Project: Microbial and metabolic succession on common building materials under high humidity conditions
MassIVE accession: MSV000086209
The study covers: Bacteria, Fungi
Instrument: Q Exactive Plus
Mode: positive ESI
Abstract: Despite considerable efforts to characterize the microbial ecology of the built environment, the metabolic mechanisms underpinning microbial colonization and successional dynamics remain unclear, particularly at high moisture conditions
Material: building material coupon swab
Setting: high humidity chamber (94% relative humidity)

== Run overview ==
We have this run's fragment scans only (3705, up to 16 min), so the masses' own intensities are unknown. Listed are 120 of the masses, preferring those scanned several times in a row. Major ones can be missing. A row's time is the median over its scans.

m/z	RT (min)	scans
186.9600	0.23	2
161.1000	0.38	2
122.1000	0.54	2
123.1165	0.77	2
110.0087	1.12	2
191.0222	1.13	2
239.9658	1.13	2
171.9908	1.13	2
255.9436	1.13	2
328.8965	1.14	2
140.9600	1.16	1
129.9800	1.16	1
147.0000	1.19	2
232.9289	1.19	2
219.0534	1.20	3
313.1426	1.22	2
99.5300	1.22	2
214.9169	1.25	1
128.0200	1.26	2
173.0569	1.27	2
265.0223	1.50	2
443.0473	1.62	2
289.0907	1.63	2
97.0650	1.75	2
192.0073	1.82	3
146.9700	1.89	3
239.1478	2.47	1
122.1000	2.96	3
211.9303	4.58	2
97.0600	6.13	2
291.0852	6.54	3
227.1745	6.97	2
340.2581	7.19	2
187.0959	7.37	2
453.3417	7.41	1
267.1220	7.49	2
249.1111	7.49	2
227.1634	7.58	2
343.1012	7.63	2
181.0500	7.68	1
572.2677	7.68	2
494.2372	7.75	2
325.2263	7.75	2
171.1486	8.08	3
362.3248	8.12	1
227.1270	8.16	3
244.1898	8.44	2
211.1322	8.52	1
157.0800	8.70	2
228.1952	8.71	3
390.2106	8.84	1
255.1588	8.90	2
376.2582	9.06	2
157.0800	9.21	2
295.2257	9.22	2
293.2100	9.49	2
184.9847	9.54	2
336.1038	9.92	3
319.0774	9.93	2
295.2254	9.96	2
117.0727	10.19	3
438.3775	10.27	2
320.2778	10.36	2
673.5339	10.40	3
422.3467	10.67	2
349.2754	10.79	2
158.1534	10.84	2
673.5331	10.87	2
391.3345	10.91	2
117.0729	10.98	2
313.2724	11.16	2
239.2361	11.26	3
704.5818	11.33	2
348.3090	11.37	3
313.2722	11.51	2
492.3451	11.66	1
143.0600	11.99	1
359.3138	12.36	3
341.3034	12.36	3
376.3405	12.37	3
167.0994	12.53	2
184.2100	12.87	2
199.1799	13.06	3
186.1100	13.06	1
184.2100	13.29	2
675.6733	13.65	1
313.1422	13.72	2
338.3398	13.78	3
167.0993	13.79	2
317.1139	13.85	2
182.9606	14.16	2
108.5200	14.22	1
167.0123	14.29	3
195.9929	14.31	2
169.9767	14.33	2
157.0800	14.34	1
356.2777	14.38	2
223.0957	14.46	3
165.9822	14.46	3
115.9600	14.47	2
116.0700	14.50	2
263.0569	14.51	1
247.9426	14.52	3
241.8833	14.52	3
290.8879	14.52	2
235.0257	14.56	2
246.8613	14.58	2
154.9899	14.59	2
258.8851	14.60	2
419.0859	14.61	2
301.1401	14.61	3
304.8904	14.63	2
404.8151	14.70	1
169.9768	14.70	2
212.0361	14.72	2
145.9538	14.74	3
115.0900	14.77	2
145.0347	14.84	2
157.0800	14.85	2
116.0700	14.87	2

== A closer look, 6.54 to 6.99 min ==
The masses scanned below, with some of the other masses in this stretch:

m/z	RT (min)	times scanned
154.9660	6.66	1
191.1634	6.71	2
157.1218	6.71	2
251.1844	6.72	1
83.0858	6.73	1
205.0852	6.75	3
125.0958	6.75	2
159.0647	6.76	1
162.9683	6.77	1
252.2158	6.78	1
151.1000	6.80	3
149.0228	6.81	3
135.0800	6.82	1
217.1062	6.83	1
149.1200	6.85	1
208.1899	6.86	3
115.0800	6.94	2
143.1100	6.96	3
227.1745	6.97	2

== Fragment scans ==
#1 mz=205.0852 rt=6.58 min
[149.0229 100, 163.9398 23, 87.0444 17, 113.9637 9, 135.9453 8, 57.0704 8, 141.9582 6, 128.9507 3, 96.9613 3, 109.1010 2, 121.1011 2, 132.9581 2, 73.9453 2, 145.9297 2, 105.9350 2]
[M+H-H2O]+ of C12H14O4; a weak lead is Monobutyl phthalate, CCCCOC(=O)c1ccccc1C(=O)O or something close to it.
Fragment ions: 57.0704: C4H9+ | 87.0444: C4H7O2+ | 149.0229: C8H5O3+
Structure candidates for C12H14O4 [M+H-H2O]+, most likely first: Monobutyl phthalate, CCCCOC(=O)c1ccccc1C(=O)O 30% | not listed 70%

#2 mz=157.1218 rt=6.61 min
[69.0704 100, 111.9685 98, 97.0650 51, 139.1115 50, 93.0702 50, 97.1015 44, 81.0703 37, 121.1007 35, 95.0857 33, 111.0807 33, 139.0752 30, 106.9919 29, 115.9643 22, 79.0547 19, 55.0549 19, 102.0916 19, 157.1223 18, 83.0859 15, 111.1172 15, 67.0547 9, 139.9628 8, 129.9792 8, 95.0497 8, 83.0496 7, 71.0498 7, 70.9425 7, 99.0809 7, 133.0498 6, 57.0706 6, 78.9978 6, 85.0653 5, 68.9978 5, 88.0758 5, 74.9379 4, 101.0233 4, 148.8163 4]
C9H17O2+; most likely C9H16O2 as [M+H]+. No structure assigned.
Fragment ions: 55.0549: C4H7+ | 57.0706: C4H9+ | 67.0547: C5H7+ | 69.0704: C5H9+ | 71.0498: C4H7O+ | 79.0547: C6H7+ | 81.0703: C6H9+ | 83.0496: C5H7O+ | 83.0859: C6H11+ | 85.0653: C5H9O+ | 93.0702: C7H9+ | 95.0497: C6H7O+ | 95.0857: C7H11+ | 97.0650: C6H9O+ | 97.1015: C7H13+ | 99.0809: C6H11O+ | 111.0807: C7H11O+ | 111.1172: C8H15+ | 121.1007: C9H13+ | 139.1115: C9H15O+ | 157.1223: C9H17O2+ (precursor)
Structure candidates for C9H16O2 [M+H]+, most likely first: Delta-nonalactone, CCCCC1CCCC(=O)O1 11% | Hept-trans-2-en-1-yl acetate, CCCCC=CCOC(C)=O 7% | Allyl hexanoate, C=CCOC(=O)CCCCC 7% | hex-2-en-1-yl propanoate, CCCC=CCOC(=O)CC 4% | not listed 71%

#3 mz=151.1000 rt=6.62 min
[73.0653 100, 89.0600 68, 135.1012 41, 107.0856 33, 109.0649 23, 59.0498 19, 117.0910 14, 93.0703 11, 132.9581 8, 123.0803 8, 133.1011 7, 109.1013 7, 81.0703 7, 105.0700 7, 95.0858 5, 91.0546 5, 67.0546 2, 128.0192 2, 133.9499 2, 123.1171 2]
Fragments with one fitting formula: 109.1013 C8H13+, 107.0856 C8H11+, 105.0700 C8H9+, 95.0858 C7H11+, 93.0703 C7H9+, 81.0703 C6H9+.

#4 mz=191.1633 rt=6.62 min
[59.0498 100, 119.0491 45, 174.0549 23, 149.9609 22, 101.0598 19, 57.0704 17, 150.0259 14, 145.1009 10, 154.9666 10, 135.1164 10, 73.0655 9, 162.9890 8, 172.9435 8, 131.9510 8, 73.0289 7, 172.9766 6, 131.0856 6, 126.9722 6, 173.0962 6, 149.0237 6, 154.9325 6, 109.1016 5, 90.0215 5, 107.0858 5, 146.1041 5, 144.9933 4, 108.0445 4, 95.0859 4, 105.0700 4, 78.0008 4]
C10H23O3+; most likely C10H22O3 as [M+H]+. No structure assigned.
Fragment ions: 57.0704: C4H9+ | 59.0498: C3H7O+ | 73.0289: C3H5O2+ | 73.0655: C4H9O+ | 95.0859: C7H11+ | 101.0598: C5H9O2+ | 107.0858: C8H11+ | 109.1016: C8H13+
Structure candidates for C10H22O3 [M+H]+, most likely first: 1-(1-butoxypropan-2-yloxy)propan-2-ol, CCCCOCC(C)OCC(C)O 20% | 2-(2-butoxypropoxy)propan-1-ol, CCCCOC(C)COC(C)CO 3% | not listed 77%

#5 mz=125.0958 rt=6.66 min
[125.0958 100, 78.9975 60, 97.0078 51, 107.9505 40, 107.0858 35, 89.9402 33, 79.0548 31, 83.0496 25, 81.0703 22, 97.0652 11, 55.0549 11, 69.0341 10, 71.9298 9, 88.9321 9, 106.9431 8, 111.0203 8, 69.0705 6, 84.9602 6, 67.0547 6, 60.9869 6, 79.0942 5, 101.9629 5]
Ion formula C8H13O+; adduct and structure open. A better scan would help confirm this.

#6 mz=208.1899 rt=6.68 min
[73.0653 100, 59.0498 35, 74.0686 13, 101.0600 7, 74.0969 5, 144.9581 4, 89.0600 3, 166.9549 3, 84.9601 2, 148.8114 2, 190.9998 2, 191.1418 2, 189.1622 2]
C10H26NO3+; most likely C10H22O3 as [M+NH4]+. No structure assigned.
Fragment ions: 59.0498: C3H7O+ | 73.0653: C4H9O+ | 101.0600: C5H9O2+

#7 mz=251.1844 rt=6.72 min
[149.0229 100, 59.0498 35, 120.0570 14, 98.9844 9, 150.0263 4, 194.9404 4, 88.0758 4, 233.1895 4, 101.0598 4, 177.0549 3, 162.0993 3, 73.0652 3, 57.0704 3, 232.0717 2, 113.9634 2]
Tentative composition C12H27O5+. This spectrum alone may not be enough to confirm it. Some main peaks are unassigned, so the spectrum may be mixed.

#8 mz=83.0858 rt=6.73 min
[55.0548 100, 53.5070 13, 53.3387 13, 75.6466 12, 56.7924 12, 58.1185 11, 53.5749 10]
Ion formula C6H11+; adduct and structure open. A better scan would help confirm this.
Fragment ions: 55.0548: C4H7+
Structure candidates for C6H12O [M+H-H2O]+, most likely first: 3-Hexen-1-ol, CCC=CCCO 33% | 1-hexen-3-ol, C=CC(O)CCC 7% | Cyclohexanol, OC1CCCCC1 6% | not listed 54%

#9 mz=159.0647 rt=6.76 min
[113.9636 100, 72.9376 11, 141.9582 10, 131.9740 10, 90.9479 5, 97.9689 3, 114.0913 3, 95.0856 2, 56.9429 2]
Likely inorganic or metal-containing ion.

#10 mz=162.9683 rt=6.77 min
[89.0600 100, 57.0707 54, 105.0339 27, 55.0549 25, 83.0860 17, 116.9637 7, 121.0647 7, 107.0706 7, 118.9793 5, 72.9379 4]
Unknown.

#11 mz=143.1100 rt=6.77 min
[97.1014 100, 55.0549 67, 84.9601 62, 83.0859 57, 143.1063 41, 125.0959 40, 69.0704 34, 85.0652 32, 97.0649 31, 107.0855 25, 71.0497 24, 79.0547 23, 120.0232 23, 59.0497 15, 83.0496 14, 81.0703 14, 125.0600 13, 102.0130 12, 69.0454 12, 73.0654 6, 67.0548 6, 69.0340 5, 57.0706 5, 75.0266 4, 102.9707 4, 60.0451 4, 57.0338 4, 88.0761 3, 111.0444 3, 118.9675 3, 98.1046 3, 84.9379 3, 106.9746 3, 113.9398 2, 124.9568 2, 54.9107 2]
Not annotated.

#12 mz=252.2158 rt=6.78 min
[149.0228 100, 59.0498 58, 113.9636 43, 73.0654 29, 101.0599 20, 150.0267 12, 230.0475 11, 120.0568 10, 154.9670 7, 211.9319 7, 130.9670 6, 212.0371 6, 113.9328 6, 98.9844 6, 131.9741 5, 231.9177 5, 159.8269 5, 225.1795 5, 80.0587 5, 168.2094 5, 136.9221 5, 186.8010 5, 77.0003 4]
No annotation.

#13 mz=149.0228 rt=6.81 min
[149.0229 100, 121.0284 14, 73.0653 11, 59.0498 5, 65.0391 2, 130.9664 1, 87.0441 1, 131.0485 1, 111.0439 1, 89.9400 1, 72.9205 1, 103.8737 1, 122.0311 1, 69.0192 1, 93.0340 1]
Ion formula C8H5O3+; adduct and structure open. A better scan would help confirm this.

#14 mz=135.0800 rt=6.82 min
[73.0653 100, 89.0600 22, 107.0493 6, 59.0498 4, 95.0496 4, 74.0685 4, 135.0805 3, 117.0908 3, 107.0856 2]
Ion formula C9H11O+; adduct and structure open.

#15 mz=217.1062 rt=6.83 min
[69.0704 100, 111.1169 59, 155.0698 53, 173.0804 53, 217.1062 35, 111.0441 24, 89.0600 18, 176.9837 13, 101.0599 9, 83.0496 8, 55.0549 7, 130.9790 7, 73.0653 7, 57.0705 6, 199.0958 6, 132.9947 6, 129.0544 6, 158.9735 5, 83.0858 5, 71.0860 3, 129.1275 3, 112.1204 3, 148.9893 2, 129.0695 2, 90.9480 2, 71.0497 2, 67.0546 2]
C10H17O5+; most likely C10H16O5 as [M+H]+. No structure assigned.
Fragment ions: 55.0549: C4H7+ | 57.0705: C4H9+ | 69.0704: C5H9+ | 73.0653: C4H9O+ | 83.0496: C5H7O+ | 83.0858: C6H11+ | 89.0600: C4H9O2+ | 101.0599: C5H9O2+ | 111.0441: C6H7O2+ | 111.1169: C8H15+ | 129.0544: C6H9O3+ | 155.0698: C8H11O3+ | 173.0804: C8H13O4+ | 199.0958: C10H15O4+ | 217.1062: C10H17O5+ (precursor)

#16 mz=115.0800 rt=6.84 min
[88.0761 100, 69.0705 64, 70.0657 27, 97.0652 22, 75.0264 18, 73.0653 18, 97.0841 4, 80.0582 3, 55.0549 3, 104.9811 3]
Not annotated.

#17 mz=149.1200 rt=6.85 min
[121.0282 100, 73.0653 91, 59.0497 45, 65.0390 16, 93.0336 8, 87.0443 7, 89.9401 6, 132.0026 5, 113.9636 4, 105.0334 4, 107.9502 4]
No annotation.

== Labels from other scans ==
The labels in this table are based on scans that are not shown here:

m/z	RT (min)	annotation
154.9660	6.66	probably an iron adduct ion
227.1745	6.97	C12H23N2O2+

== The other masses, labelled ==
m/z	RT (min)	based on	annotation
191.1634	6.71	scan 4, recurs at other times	probably C10H22O3 [M+H]+ (perhaps background, or a peak's tail)
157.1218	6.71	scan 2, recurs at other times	probably C9H16O2 [M+H]+ (perhaps background, or a peak's tail)
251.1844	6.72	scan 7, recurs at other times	tentatively C12H27O5+ (the spectrum may be mixed) (perhaps background, or a peak's tail)
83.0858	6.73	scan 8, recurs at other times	probably C6H11+ (perhaps background, or a peak's tail)
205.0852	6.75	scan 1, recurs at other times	tentatively Monobutyl phthalate or an isomer, C12H14O4 [M+H-H2O]+, usually a lab contaminant (perhaps background, or a peak's tail)
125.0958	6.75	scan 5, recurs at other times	probably C8H13O+ (perhaps background, or a peak's tail)
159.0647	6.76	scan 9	probably an inorganic or metal-containing ion
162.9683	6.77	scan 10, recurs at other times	not assigned (perhaps background, or a peak's tail)
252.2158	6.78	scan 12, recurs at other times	not assigned (perhaps background, or a peak's tail)
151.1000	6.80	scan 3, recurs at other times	not assigned (perhaps background, or a peak's tail)
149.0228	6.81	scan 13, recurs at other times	probably C8H5O3+ (perhaps background, or a peak's tail)
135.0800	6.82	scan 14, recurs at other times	probably C9H11O+ (perhaps background, or a peak's tail)
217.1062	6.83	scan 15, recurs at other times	probably C10H16O5 [M+H]+ (perhaps background, or a peak's tail)
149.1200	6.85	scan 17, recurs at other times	not assigned (perhaps background, or a peak's tail)
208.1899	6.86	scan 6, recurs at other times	probably C10H22O3 [M+NH4]+ (perhaps background, or a peak's tail)
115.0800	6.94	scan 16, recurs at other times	not assigned (perhaps background, or a peak's tail)
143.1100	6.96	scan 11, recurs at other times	not assigned (perhaps background, or a peak's tail)